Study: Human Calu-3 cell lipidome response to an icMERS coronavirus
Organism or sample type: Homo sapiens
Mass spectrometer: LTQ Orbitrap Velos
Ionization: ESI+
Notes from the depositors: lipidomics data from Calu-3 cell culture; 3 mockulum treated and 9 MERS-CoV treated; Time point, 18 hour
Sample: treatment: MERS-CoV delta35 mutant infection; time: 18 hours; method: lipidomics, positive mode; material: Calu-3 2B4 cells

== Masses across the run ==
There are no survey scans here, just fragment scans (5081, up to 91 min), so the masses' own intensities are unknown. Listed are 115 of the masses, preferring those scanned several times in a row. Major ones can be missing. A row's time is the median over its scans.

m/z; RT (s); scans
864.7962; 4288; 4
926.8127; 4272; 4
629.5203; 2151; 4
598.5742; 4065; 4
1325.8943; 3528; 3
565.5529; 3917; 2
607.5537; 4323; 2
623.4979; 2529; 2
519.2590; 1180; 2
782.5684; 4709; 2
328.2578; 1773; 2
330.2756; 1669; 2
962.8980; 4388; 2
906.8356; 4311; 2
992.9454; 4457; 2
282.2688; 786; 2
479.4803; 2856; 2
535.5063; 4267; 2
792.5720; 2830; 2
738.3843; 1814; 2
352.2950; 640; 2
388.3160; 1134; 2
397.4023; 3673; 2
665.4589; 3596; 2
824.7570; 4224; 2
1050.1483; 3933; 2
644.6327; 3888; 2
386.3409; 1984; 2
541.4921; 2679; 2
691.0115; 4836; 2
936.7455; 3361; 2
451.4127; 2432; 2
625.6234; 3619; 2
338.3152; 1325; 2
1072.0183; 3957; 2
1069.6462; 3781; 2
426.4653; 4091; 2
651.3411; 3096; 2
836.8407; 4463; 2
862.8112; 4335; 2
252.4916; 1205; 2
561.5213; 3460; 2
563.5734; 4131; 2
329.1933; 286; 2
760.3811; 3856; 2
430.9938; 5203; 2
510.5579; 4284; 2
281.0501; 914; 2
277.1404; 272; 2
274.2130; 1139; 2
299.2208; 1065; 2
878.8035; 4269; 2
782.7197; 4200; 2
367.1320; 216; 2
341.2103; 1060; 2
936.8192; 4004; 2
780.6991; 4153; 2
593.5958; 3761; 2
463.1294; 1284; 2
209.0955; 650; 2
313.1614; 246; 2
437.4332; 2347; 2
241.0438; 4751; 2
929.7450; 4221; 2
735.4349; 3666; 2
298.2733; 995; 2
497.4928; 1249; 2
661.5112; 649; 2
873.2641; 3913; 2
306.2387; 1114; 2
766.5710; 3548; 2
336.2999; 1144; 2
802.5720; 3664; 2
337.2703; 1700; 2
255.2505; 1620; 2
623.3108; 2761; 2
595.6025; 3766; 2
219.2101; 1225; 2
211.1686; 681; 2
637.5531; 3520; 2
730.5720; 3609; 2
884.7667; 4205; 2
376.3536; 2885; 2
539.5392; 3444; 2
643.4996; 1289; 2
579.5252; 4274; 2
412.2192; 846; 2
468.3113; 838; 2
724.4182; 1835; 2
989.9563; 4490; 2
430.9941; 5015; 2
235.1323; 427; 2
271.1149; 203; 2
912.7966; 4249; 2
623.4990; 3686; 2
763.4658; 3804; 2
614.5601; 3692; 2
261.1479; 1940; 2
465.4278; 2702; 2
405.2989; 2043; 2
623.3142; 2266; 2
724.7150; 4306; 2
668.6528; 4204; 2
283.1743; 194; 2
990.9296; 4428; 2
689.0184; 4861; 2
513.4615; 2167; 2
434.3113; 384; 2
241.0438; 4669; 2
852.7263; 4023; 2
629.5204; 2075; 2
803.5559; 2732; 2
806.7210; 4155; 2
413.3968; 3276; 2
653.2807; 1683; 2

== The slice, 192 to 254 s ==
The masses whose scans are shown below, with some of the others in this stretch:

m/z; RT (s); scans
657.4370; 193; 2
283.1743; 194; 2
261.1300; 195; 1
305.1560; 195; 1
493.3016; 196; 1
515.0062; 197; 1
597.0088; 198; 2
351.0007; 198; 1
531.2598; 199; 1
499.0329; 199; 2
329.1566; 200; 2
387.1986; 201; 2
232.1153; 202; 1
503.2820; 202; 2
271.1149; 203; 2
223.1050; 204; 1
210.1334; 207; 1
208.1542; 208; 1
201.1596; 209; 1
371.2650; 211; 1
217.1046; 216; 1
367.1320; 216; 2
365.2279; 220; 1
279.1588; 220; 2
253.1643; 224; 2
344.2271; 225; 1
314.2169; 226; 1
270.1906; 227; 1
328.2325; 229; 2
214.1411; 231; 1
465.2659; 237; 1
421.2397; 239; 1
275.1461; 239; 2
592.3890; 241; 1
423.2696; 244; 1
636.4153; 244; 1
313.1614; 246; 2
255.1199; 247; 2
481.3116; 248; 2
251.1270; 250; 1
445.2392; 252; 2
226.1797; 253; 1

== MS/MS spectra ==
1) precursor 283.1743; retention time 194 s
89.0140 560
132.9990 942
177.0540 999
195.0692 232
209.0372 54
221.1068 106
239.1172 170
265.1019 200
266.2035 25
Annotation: The ion is C12H27O7+. This scan alone may not settle the call. Much of the strong signal is not assigned to this ion.

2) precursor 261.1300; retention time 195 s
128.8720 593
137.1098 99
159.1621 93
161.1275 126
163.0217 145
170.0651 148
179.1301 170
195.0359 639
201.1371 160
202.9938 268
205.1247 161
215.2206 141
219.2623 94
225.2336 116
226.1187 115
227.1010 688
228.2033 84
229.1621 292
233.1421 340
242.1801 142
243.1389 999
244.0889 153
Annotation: Ion formula probably C10H22NaO6+. Another ion of the same compound would help confirm this. Much of the strong signal is not assigned to this ion.

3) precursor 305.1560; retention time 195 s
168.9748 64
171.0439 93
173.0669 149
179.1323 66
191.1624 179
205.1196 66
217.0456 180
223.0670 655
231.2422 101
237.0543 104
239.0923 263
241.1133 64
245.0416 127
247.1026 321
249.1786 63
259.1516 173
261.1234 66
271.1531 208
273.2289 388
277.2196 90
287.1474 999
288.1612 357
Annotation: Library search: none. Formula: undetermined. Losses from the precursor: H2O to 287.1474, CH2O2 to 259.1516.

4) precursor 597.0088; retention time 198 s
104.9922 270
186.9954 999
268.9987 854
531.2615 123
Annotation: Reads as salt cluster ion (C14H21O14Na8+).

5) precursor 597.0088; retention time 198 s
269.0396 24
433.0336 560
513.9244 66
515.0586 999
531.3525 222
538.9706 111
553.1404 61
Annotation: Reads as salt cluster ion (C14H21O14Na8+). This scan alone may not settle the call.

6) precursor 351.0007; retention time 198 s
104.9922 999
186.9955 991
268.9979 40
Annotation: Reads as salt cluster ion (C8H12O8Na5+).

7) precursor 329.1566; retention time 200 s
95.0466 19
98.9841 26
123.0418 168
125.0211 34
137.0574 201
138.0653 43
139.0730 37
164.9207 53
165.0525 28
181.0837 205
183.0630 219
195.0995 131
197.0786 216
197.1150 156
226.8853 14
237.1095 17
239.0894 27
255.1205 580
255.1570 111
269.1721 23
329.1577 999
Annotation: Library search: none. Formula: undetermined. Losses from the precursor: C2H2O3 to 255.1570, C5H8O4 to 197.1150.

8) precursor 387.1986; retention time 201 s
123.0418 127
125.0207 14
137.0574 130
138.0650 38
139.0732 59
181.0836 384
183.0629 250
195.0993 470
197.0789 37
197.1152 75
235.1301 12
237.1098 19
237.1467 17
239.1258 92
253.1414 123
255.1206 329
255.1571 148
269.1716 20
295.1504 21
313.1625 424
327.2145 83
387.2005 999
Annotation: C17H32NaO8+; most likely C17H32O8 as [M+Na]+. No structure assigned.

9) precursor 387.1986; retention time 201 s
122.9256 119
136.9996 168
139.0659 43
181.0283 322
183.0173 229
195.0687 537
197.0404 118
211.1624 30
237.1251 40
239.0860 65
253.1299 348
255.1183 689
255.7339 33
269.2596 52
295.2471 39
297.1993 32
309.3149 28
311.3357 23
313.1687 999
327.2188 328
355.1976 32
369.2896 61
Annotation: Ion formula probably C17H32NaO8+. This scan alone may not settle the call. Much of the strong signal is not assigned to this ion.

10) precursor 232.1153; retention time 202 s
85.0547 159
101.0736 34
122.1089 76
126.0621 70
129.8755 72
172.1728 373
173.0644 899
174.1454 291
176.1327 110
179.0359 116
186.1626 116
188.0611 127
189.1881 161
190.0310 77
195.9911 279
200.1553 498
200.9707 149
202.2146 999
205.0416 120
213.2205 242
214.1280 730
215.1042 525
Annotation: Ion formula probably C8H19NNaO5+. Another ion of the same compound would help confirm this. Much of the strong signal is not assigned to this ion.

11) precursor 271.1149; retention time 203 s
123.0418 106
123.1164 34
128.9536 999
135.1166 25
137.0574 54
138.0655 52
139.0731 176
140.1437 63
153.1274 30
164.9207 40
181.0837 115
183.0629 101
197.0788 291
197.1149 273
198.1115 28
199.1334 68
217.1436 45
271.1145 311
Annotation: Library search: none. Formula: undetermined. Losses from the precursor: C2H2O3 to 197.1149, C5H8O4 to 139.0731.

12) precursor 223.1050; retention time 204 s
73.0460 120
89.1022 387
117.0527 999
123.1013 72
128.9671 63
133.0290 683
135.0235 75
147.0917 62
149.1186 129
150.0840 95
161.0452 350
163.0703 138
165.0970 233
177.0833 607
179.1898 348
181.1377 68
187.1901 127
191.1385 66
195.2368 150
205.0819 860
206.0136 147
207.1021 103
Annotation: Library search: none. Formula: undetermined.

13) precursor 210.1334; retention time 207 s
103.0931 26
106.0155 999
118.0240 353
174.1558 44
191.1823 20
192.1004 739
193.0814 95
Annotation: Ion formula probably C8H20NO5+. This scan alone may not settle the call. Much of the strong signal is not assigned to this ion.

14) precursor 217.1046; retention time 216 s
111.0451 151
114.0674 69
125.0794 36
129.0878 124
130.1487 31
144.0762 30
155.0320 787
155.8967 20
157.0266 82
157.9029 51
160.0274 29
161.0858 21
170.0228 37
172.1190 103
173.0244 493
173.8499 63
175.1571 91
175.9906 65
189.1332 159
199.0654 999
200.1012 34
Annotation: Ion formula probably C9H14N4NaO+. This scan alone may not settle the call. Much of the strong signal is not assigned to this ion.

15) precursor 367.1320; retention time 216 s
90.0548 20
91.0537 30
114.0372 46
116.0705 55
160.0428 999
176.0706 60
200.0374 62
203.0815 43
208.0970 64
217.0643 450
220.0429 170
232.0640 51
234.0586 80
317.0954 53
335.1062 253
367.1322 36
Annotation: [M+H]+ of C17H22N2O5S, probably COC(=O)C(NC(=O)Cc1ccccc1)C1NC(C(=O)O)C(C)(C)S1. Likely class: Carboxylic acids and derivatives.
Ranked candidates for C17H22N2O5S [M+H]+: COC(=O)C(NC(=O)Cc1ccccc1)C1NC(C(=O)O)C(C)(C)S1, p=0.72 | none of these, p=0.28

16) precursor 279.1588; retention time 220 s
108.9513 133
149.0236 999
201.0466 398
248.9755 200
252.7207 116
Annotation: Ion formula probably C16H23O4+.
Ranked candidates for C16H22O4 [M+H]+: Dibutyl phthalate, CCCCOC(=O)c1ccccc1C(=O)OCCCC, p=0.27 | none of these, p=0.73

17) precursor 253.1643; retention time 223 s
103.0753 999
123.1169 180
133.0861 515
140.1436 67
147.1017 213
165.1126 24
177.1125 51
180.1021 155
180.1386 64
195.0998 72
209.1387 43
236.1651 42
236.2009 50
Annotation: [M+H]+ of C11H24O6; best candidate, uncertain: 2,5,8,11,14-Pentaoxahexadecan-16-ol, COCCOCCOCCOCCOCCO. Likely class: Organooxygen compounds.
Ranked candidates for C11H24O6 [M+H]+: 2,5,8,11,14-Pentaoxahexadecan-16-ol, COCCOCCOCCOCCOCCO, p=0.61 | none of these, p=0.39

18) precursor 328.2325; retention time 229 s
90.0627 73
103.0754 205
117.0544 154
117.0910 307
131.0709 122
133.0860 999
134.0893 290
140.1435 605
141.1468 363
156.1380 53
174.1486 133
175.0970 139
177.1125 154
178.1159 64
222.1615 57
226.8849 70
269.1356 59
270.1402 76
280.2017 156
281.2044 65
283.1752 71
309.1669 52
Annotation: Ion formula probably C14H34NO7+. Likely class: Organooxygen compounds. This scan alone may not settle the call.

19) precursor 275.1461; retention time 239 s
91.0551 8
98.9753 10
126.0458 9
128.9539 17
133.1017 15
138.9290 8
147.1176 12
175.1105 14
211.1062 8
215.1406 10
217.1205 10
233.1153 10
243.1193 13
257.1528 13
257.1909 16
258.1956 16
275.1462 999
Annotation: Ion formula probably C11H24NaO6+. Another ion of the same compound would help confirm this.

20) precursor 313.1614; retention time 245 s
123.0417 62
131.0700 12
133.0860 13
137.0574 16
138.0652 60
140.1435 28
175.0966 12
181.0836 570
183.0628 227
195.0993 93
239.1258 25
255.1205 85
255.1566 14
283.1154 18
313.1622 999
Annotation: C14H26NaO6+; most likely C14H26O6 as [M+Na]+. No structure assigned.

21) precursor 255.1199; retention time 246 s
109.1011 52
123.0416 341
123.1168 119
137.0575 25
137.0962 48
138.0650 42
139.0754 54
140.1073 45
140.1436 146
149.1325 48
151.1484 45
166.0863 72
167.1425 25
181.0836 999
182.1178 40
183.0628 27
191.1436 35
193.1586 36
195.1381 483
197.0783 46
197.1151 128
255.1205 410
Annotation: Ion formula probably C11H20NaO5+. The call may need more than this one scan.

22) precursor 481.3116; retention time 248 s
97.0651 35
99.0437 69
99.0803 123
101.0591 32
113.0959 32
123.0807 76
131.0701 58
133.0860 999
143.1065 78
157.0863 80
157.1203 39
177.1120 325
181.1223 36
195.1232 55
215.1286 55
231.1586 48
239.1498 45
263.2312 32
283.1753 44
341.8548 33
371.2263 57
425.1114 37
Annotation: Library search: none. Candidate ion formulas, none certain: C25H46NaO7+, score 0.21. Small ions: 157.0863 C8H13O3+, 143.1065 C8H15O2+, 133.0860 C6H13O3+, 123.0807 C8H11O+, 99.0803 C6H11O+. Possible markers: 133.0860 (polyethylene glycol unit).

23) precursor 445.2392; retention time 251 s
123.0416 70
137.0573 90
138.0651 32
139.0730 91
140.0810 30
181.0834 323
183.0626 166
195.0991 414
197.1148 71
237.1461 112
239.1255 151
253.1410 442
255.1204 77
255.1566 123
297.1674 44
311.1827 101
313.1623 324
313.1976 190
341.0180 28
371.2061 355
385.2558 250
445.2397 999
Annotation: Ion formula probably C20H38NaO9+.

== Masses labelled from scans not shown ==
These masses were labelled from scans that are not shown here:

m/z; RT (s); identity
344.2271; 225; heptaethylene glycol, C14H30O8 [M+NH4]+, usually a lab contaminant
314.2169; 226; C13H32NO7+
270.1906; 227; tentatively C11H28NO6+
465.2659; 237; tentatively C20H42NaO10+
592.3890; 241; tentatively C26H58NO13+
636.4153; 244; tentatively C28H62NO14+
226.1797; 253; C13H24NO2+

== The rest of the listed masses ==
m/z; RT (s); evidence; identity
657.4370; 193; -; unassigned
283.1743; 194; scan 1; probably C12H27O7+ (the spectrum may be mixed)
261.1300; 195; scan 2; tentatively C10H22NaO6+ (the spectrum may be mixed)
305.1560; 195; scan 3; unassigned
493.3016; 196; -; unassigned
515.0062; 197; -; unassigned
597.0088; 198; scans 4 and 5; probably a salt cluster ion
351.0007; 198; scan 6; probably a salt cluster ion
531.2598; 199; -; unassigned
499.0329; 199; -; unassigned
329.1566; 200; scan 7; unassigned
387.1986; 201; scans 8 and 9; probably C17H32O8 [M+Na]+
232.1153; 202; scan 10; tentatively C8H19NNaO5+ (the spectrum may be mixed)
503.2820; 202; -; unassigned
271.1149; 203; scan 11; unassigned
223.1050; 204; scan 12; unassigned
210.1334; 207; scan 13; tentatively C8H20NO5+ (the spectrum may be mixed)
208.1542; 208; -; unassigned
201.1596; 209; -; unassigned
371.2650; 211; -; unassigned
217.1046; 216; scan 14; tentatively C9H14N4NaO+ (the spectrum may be mixed)
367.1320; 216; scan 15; likely COC(=O)C(NC(=O)Cc1ccccc1)C1NC(C(=O)O)C(C)(C)S1, C17H22N2O5S [M+H]+
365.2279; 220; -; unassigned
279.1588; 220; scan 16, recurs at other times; tentatively C16H23O4+ (perhaps background, or a peak's tail)
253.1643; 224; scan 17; tentatively 2,5,8,11,14-Pentaoxahexadecan-16-ol, C11H24O6 [M+H]+, usually a lab contaminant
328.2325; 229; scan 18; tentatively C14H34NO7+
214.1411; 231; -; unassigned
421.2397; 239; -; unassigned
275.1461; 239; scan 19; tentatively C11H24NaO6+
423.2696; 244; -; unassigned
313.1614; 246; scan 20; probably C14H26O6 [M+Na]+
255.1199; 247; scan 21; tentatively C11H20NaO5+
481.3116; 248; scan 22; unassigned
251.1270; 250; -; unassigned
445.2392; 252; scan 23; tentatively C20H38NaO9+